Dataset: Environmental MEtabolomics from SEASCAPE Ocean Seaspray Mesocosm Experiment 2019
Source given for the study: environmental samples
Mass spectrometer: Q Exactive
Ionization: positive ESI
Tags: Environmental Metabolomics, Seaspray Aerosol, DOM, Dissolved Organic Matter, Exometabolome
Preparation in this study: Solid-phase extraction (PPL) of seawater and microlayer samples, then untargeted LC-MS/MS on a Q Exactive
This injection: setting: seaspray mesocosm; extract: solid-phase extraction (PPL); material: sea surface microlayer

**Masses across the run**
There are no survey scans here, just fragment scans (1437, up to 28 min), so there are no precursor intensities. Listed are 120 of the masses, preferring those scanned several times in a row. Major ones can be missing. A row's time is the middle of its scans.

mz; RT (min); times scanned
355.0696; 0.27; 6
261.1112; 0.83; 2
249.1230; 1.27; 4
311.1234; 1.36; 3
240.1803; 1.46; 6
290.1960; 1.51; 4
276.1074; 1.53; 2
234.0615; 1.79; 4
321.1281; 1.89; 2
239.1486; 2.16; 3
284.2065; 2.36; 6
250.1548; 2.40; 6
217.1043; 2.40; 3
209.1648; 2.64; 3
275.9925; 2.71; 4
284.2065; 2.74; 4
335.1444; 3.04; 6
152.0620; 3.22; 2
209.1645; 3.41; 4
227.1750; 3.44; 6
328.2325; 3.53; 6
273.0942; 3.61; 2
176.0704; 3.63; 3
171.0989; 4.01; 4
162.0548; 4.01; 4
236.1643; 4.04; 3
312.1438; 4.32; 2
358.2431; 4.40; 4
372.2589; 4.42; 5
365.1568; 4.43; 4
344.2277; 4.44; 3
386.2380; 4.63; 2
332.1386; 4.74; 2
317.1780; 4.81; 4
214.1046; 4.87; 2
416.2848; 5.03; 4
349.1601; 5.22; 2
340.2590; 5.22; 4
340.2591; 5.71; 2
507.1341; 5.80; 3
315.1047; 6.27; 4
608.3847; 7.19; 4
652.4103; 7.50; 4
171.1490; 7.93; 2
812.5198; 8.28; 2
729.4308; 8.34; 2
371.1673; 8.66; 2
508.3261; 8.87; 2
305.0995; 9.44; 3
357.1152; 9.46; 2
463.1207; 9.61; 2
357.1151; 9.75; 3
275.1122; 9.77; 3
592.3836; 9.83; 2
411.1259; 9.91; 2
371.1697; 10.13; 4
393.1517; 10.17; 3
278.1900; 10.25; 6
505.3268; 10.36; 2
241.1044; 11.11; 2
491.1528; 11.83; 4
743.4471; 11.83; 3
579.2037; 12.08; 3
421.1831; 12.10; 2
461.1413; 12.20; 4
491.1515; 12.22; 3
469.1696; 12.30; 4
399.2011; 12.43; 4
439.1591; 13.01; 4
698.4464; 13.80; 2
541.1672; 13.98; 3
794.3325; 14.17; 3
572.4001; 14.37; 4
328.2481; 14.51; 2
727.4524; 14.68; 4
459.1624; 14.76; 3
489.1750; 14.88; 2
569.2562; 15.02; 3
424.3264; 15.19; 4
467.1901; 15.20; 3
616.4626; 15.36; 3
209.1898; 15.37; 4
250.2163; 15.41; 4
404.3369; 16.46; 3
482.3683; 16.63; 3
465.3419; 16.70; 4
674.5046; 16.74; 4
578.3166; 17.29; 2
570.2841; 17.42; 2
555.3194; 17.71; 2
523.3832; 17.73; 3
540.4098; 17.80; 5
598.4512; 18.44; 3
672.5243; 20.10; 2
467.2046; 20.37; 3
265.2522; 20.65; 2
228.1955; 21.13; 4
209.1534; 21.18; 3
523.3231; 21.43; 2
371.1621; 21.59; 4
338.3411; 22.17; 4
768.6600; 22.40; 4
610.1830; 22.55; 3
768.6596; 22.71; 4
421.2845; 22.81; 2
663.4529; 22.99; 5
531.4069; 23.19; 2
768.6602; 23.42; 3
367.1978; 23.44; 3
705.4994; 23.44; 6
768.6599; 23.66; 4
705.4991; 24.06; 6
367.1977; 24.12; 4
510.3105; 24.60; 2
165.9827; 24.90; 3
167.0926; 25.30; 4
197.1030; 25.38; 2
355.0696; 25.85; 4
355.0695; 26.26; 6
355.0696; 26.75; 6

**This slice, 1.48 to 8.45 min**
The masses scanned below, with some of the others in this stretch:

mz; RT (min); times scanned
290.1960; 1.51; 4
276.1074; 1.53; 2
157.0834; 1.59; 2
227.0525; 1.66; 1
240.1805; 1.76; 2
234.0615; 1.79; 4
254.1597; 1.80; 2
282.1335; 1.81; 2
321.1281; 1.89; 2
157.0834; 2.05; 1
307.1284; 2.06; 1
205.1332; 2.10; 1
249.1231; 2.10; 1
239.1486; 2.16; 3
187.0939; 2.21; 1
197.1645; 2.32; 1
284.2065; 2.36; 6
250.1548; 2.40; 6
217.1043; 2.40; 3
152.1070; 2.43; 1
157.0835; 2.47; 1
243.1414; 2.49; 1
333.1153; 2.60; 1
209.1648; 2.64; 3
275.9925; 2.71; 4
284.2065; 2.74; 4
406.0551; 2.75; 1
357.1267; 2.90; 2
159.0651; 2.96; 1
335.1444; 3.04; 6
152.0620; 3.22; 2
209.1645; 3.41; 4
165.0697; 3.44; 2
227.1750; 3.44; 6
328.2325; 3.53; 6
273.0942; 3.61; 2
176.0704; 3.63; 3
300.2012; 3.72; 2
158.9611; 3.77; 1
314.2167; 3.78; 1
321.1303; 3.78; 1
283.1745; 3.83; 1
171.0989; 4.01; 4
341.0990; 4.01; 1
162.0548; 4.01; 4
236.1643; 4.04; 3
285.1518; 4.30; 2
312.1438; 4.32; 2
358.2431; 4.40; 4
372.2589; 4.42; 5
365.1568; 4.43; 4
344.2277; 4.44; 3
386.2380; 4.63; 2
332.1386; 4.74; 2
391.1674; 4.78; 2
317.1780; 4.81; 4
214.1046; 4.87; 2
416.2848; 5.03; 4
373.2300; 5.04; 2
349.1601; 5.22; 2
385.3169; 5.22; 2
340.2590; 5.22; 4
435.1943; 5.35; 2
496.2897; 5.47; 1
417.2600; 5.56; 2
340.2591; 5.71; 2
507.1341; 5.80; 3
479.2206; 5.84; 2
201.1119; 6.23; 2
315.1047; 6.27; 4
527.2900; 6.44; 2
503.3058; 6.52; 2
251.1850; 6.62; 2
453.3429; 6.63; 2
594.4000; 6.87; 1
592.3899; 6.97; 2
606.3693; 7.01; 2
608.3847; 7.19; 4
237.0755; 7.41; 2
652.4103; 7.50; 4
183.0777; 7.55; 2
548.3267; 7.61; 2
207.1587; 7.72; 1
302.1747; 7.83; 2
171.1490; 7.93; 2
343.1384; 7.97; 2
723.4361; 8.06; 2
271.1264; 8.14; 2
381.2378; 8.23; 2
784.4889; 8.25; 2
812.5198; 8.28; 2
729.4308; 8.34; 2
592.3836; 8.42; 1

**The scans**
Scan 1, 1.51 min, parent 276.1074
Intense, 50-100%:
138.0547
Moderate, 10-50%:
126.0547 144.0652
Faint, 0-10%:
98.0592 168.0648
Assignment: [M+H-H2O]+ of C11H19NO8, probably N-Acetylmuramic Acid, CC(=O)NC1C(O)OC(CO)C(O)C1OC(C)C(=O)O. (p = 0.75). Likely class: Organooxygen compounds.
Peak assignments: 168.0648 C8H10NO3+ | 144.0652 C6H10NO3+ | 138.0547 C7H8NO2+ | 126.0547 C6H8NO2+ | 98.0592 C5H8NO+
Possible structures (probability): N-Acetylmuramic Acid, CC(=O)NC1C(O)OC(CO)C(O)C1OC(C)C(=O)O as [M+H-H2O]+, p=75% | CC(O)=NC1C2OCC(O2)C(O)C1OC(C)C(=O)O as [M+H]+, p=13% | not listed, p=12%

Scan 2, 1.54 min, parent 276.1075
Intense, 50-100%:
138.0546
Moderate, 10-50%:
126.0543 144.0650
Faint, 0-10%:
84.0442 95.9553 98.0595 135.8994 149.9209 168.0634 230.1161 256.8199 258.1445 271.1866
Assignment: [M+H-H2O]+ of C11H19NO8, probably N-Acetylmuramic Acid, CC(=O)NC1C(O)OC(CO)C(O)C1OC(C)C(=O)O. (p = 0.74).
Peak assignments: 144.0650 C6H10NO3+ | 138.0546 C7H8NO2+ | 126.0543 C6H8NO2+ | 98.0595 C5H8NO+ | 84.0442 C4H6NO+
Possible structures (probability): N-Acetylmuramic Acid, CC(=O)NC1C(O)OC(CO)C(O)C1OC(C)C(=O)O as [M+H-H2O]+, p=74% | CC(O)=NC1C2OCC(O2)C(O)C1OC(C)C(=O)O as [M+H]+, p=13% | not listed, p=13%

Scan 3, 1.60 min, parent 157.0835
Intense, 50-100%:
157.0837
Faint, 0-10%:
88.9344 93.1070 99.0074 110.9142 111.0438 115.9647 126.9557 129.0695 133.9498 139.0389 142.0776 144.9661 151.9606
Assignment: By mass alone: 111.0438 C6H7O2+. Formula: undetermined. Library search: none.

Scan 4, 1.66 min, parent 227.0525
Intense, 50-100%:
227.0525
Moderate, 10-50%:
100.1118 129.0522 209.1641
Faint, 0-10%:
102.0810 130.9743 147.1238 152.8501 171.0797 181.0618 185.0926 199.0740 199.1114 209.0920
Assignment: C8H12NaO6+; most likely C8H12O6 as [M+Na]+. No structure assigned.

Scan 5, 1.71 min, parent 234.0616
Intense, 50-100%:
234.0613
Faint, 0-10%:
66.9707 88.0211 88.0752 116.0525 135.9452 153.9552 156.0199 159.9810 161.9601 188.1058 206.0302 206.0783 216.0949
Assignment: Losses from the precursor: C2H4 to 206.0302. By mass alone: 88.0752 C4H10NO+. Formula: undetermined. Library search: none.

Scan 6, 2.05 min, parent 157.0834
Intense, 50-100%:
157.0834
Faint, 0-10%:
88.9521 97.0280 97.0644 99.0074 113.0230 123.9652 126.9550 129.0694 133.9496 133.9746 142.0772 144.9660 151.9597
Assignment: By mass alone: 97.0280 C5H5O2+. Formula: undetermined. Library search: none.

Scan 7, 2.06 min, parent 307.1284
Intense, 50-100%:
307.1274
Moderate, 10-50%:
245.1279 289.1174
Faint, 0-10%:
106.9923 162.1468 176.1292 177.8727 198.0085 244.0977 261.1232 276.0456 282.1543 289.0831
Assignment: C15H19N2O5+; most likely C15H18N2O5 as [M+H]+. No structure assigned. (p = 0.75).
Peak assignments: 307.1274 C15H19N2O5+ precursor | 289.1174 C15H17N2O4+ loss of H2O | 261.1232 C14H17N2O3+ loss of CH2O2 | 245.1279 C14H17N2O2+ loss of CH2O3

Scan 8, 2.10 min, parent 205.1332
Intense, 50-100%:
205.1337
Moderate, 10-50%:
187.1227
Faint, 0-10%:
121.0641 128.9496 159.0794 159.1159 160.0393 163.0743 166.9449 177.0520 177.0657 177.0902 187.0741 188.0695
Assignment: Tentative composition C12H17N2O+.

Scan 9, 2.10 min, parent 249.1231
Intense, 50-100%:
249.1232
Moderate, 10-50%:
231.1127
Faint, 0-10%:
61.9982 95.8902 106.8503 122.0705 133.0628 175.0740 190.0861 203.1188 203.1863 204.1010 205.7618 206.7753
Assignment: C13H17N2O3+; most likely C13H16N2O3 as [M+H]+. No structure assigned. This scan alone may not settle the call. (p = 0.70).
Peak assignments: 249.1232 C13H17N2O3+ precursor | 231.1127 C13H15N2O2+ loss of H2O | 204.1010 C12H14NO2+ loss of CH3NO | 190.0861 C11H12NO2+ loss of C2H5NO | 175.0740 C11H11O2+ loss of C2H6N2O

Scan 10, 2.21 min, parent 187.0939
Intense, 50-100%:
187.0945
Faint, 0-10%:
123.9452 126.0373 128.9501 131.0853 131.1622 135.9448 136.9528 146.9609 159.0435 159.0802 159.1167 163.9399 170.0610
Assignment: Formula: undetermined. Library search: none.

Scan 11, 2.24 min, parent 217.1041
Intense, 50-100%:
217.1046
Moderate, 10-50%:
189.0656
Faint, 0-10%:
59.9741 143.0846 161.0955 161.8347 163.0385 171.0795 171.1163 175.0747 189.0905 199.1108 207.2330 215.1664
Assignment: By mass alone: 171.1163 C13H15+. Formula: undetermined. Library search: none.

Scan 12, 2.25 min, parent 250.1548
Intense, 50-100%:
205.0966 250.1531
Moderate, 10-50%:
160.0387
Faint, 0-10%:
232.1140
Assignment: Losses from the precursor: C2H7N to 205.0966. Candidate ion formulas, none certain: C13H20N3O2+ 0.09. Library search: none.

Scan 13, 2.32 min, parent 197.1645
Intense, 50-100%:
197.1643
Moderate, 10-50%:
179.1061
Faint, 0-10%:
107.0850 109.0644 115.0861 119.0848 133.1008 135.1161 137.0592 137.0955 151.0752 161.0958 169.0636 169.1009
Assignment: By mass alone: 137.0955 C9H13O+, 135.1161 C10H15+, 115.0861 C5H11N2O+, 109.0644 C7H9O+, 107.0850 C8H11+. Formula: undetermined. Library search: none.

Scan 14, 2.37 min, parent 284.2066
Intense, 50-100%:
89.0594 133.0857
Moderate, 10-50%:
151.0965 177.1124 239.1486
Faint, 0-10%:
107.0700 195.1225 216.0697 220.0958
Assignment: Tentatively 3,6,9,12,15-Pentaoxaheptadecan-1-ol, CCOCCOCCOCCOCCOCCO (C12H26O6, [M+NH4]+). (p = 0.54).
Peak assignments: 239.1486 C10H23O6+ loss of C2H7N | 195.1225 C8H19O5+ loss of C4H11NO | 151.0965 C6H15O4+ | 133.0857 C6H13O3+ | 107.0700 C4H11O3+ | 89.0594 C4H9O2+
Possible structures for C12H26O6 [M+NH4]+ (probability): 3,6,9,12,15-Pentaoxaheptadecan-1-ol, CCOCCOCCOCCOCCOCCO, p=54% | not listed, p=46%

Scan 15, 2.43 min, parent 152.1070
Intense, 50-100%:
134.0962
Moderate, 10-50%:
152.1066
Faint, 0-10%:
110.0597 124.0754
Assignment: Tentatively Cathine, CC(N)C(O)c1ccccc1 (C9H13NO, [M+H]+). (p = 0.65). Likely class: Benzene and substituted derivatives.
Peak assignments: 152.1066 C9H14NO+ precursor | 134.0962 C9H12N+ loss of H2O | 124.0754 C7H10NO+ loss of C2H4 | 110.0597 C6H8NO+ loss of C3H6
Possible structures for C9H13NO [M+H]+ (probability): Cathine, CC(N)C(O)c1ccccc1, p=65% | not listed, p=35%

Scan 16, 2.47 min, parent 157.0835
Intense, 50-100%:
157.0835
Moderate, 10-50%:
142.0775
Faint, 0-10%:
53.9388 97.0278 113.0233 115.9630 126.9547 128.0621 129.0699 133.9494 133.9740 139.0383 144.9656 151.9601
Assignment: By mass alone: 97.0278 C5H5O2+. Formula: undetermined. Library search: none.

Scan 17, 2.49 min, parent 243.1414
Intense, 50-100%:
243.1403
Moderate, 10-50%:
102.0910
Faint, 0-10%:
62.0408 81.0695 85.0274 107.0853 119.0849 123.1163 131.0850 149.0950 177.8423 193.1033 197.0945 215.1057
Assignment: By mass alone: 123.1163 C9H15+, 107.0853 C8H11+, 102.0910 C5H12NO+, 81.0695 C6H9+. Formula: undetermined. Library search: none.

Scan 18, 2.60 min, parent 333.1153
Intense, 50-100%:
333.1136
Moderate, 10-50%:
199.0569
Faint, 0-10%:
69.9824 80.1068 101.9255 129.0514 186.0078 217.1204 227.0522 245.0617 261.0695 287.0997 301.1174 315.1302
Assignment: Ion formula C12H22NaO9+; adduct and structure open. This scan alone may not settle the call.

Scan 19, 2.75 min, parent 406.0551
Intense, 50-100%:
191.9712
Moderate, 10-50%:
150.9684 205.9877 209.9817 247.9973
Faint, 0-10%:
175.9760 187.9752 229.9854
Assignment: Likely inorganic or metal-containing ion. (p = 0.80)

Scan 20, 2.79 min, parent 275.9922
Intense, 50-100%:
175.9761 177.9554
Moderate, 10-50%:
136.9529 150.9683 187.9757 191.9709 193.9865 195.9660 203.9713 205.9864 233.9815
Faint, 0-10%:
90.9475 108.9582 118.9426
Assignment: Likely inorganic or metal-containing ion. (p = 0.80)

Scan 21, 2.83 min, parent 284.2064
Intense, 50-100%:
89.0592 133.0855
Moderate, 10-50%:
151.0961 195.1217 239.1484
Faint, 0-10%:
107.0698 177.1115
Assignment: Tentatively 3,6,9,12,15-Pentaoxaheptadecan-1-ol, CCOCCOCCOCCOCCOCCO (C12H26O6, [M+NH4]+). (p = 0.54).
Peak assignments: 239.1484 C10H23O6+ loss of C2H7N | 195.1217 C8H19O5+ loss of C4H11NO | 151.0961 C6H15O4+ | 133.0855 C6H13O3+ | 107.0698 C4H11O3+ | 89.0592 C4H9O2+
Possible structures for C12H26O6 [M+NH4]+ (probability): 3,6,9,12,15-Pentaoxaheptadecan-1-ol, CCOCCOCCOCCOCCOCCO, p=54% | not listed, p=46%

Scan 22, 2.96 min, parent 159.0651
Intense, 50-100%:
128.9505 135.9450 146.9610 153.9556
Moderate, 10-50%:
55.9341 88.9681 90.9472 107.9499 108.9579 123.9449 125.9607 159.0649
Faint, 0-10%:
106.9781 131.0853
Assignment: Likely inorganic or metal-containing ion. (p = 0.80)

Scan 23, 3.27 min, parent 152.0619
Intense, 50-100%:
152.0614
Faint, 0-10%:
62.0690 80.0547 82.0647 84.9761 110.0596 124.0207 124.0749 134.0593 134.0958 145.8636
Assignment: Formula: undetermined. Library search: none.

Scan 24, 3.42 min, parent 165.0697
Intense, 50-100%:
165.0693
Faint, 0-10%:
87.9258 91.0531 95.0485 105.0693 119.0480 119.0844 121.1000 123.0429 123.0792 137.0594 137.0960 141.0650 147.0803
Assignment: Formula: undetermined. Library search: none.

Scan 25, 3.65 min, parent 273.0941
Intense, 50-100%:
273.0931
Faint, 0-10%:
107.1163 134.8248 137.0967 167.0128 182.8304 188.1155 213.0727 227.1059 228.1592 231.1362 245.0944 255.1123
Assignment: Tentative composition C10H18NaO7+. This scan alone may not settle the call.

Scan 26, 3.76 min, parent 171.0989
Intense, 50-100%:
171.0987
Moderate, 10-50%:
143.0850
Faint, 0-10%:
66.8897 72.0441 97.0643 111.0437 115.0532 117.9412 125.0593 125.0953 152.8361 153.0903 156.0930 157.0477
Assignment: By mass alone: 125.0953 C8H13O+, 125.0593 C7H9O2+, 111.0437 C6H7O2+, 97.0643 C6H9O+. Formula: undetermined. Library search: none.

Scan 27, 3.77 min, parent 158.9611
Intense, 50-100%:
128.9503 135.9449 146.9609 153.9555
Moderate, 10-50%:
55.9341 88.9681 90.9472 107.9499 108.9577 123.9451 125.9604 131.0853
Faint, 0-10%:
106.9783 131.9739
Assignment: Likely inorganic or metal-containing ion. (p = 0.80)

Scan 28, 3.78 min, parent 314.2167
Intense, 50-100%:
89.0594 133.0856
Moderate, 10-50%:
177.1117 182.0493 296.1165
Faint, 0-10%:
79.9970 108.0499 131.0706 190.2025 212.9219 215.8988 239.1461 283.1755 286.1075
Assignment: C13H32NO7+; most likely C13H28O7 as [M+NH4]+. No structure assigned. This scan alone may not settle the call. (p = 0.78).
Peak assignments: 133.0856 C6H13O3+ | 131.0706 C6H11O3+ | 89.0594 C4H9O2+
Possible structures for C13H28O7 [M+NH4]+ (probability): hexaethylene glycol monomethyl ether, COCCOCCOCCOCCOCCOCCO, p=35% | not listed, p=65%

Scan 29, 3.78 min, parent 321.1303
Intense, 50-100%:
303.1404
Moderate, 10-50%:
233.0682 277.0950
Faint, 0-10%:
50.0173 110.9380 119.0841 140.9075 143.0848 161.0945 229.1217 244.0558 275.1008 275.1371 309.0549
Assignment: Tentative composition C12H26KO7+. This ion alone may not settle the call.

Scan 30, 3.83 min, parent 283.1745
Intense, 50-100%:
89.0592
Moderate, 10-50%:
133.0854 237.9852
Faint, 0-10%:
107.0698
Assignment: Hexaethylene glycol, C12H26O7, [M+H]+, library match (level 2). SMILES OCCOCCOCCOCCOCCOCCO.
Peak assignments: 133.0854 C6H13O3+ from *CCOCCOCCO | 89.0592 C4H9O2+ from *CCOCCO

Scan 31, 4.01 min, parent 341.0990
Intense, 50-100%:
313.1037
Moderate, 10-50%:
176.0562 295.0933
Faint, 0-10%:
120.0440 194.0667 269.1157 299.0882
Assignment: Tentatively Nc1nc2ncc(CN(C=O)c3ccc(C(=O)O)cc3)nc2c(=O)[nH]1 (C15H12N6O4, [M+H]+). (p = 0.56).
Peak assignments: 313.1037 C14H13N6O3+ loss of CO | 299.0882 C13H11N6O3+ loss of C2H2O | 295.0933 C14H11N6O2+ loss of CH2O2 | 194.0667 C7H8N5O2+ | 176.0562 C7H6N5O+ | 120.0440 C7H6NO+
Possible structures for C15H12N6O4 [M+H]+ (probability): Nc1nc2ncc(CN(C=O)c3ccc(C(=O)O)cc3)nc2c(=O)[nH]1, p=56% | Nc1nc2ncc(CNc3ccc(C(=O)C(=O)O)cc3)nc2c(=O)[nH]1, p=5% | not listed, p=39%

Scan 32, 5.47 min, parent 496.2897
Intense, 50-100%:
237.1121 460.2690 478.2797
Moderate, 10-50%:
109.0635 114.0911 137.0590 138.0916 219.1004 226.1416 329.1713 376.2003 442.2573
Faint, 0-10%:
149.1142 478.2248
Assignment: C26H42NO8+; most likely C26H41NO8 as [M+H]+. No structure assigned. (p = 0.82).
Peak assignments: 478.2797 C26H40NO7+ loss of H2O | 460.2690 C26H38NO6+ loss of 2 H2O | 442.2573 C26H36NO5+ loss of 3 H2O | 237.1121 C13H17O4+ | 219.1004 C13H15O3+ | 138.0916 C8H12NO+ | 137.0590 C8H9O2+ | 114.0911 C6H12NO+ | 109.0635 C7H9O+

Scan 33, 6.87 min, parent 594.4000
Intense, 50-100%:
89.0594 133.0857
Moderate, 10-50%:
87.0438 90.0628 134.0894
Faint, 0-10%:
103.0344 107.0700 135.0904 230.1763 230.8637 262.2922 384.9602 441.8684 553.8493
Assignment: Tentative composition C33H56NO8+. This scan alone may not settle the call. (p = 0.69).
Peak assignments: 107.0700 C4H11O3+ | 87.0438 C4H7O2+

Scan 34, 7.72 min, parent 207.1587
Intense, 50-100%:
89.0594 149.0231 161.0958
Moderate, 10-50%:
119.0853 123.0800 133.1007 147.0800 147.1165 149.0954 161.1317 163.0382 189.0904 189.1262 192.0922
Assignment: Tentative composition C10H23O4+. The call may need more than this one scan.

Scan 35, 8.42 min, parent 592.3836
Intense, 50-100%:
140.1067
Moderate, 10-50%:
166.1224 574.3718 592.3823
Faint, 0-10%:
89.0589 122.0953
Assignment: Losses from the precursor: H2O to 574.3718. Candidate ion formulas, none certain: C33H54NO8+ 0.94. The first would be C33H53NO8 as [M+H]+. If C33H54NO8+: fragments: 574.3718 C33H52NO7+, 166.1224 C10H16NO+, 140.1067 C8H14NO+, 122.0953 C8H12N+. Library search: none.

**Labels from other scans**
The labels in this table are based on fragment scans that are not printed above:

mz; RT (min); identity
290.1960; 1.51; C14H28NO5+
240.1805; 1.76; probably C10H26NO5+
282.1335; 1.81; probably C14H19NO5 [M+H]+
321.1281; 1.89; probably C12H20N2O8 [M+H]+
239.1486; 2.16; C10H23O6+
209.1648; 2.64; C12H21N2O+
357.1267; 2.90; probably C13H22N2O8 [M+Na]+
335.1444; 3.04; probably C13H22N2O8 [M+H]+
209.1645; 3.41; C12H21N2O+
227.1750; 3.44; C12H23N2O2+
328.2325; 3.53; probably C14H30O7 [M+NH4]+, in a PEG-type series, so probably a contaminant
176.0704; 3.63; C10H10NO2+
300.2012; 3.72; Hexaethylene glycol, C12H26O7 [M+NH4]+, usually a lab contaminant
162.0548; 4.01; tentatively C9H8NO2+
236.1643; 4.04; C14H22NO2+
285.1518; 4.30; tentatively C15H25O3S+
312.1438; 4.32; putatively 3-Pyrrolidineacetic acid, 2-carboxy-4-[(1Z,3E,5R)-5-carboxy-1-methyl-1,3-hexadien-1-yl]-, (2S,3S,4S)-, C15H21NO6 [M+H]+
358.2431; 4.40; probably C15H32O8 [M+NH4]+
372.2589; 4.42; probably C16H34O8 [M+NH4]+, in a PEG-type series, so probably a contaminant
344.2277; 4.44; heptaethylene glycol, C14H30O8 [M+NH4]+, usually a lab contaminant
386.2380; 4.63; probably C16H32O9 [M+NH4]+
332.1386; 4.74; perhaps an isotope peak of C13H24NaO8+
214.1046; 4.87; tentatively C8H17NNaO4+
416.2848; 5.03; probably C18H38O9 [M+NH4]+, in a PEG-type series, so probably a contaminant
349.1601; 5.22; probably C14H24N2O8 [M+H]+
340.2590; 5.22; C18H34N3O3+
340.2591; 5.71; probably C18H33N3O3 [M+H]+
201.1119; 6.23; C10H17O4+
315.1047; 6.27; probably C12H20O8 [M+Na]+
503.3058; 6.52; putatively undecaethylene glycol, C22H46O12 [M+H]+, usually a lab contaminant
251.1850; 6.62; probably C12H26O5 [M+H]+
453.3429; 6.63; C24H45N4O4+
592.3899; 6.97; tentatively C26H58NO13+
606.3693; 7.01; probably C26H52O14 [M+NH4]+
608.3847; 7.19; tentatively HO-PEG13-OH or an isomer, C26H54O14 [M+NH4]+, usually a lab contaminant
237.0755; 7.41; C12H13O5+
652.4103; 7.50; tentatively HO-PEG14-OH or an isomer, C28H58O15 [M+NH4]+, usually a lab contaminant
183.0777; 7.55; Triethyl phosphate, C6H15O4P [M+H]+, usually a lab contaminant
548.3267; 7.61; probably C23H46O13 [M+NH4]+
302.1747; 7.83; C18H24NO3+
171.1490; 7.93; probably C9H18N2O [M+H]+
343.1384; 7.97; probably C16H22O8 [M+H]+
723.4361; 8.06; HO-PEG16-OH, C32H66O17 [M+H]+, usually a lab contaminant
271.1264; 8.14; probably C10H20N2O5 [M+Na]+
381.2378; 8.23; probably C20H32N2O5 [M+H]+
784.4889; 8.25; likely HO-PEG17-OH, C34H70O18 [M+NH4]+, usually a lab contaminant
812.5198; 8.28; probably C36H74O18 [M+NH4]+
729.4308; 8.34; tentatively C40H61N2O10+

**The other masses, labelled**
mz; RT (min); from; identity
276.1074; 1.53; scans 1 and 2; likely N-Acetylmuramic Acid, C11H19NO8 [M+H-H2O]+
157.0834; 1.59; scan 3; no label
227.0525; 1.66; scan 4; probably C8H12O6 [M+Na]+
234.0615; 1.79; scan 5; no label
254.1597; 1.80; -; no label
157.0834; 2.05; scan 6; no label
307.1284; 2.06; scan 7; probably C15H18N2O5 [M+H]+
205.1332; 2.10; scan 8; tentatively C12H17N2O+
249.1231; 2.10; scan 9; probably C13H16N2O3 [M+H]+
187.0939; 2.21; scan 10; no label
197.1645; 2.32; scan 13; no label
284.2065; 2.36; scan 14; tentatively 3,6,9,12,15-Pentaoxaheptadecan-1-ol, C12H26O6 [M+NH4]+, usually a lab contaminant
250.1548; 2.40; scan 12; no label
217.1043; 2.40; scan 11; no label
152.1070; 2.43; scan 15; tentatively Cathine, C9H13NO [M+H]+
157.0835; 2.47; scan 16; no label
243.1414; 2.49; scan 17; no label
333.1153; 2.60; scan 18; probably C12H22NaO9+
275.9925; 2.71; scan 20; probably an inorganic or metal-containing ion
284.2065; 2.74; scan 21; tentatively 3,6,9,12,15-Pentaoxaheptadecan-1-ol, C12H26O6 [M+NH4]+, usually a lab contaminant
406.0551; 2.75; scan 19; probably an inorganic or metal-containing ion
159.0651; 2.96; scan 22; probably an inorganic or metal-containing ion
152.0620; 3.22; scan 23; no label
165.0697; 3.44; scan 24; no label
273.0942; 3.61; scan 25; tentatively C10H18NaO7+
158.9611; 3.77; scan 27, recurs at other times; probably an inorganic or metal-containing ion (perhaps background, or a peak's tail)
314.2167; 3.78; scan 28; probably C13H28O7 [M+NH4]+
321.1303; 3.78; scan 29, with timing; probably [M+K]+ of the molecule that gives 283.1745 (putatively Hexaethylene glycol), usually a lab contaminant
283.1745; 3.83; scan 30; putatively Hexaethylene glycol, C12H26O7 [M+H]+, usually a lab contaminant
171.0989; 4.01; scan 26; no label
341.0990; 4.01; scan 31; tentatively Nc1nc2ncc(CN(C=O)c3ccc(C(=O)O)cc3)nc2c(=O)[nH]1, C15H12N6O4 [M+H]+
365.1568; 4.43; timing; probably [M+K]+ of the molecule that gives 344.2277 (heptaethylene glycol), usually a lab contaminant
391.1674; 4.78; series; likely a PEG-type polymer or detergent, in a series 44.026 Da apart in neutral mass
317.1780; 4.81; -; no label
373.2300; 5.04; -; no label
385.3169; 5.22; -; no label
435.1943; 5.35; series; likely a PEG-type polymer or detergent, in a series 44.026 Da apart in neutral mass
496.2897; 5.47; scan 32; probably C26H41NO8 [M+H]+
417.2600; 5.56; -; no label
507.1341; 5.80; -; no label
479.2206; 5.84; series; likely a PEG-type polymer or detergent, in a series 44.026 Da apart in neutral mass
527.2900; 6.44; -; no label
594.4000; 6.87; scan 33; tentatively C33H56NO8+
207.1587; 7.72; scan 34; tentatively C10H23O4+
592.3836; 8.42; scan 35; no label

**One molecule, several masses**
- At 3.83 min, 2 masses probably come from one molecule, putatively Hexaethylene glycol (C12H26O7), usually a lab contaminant: 283.1745 [M+H]+ and 321.1303 [M+K]+.
- At 4.44 min, 2 masses probably come from one molecule, heptaethylene glycol (C14H30O8), usually a lab contaminant: 344.2277 [M+NH4]+ and 365.1568 [M+K]+.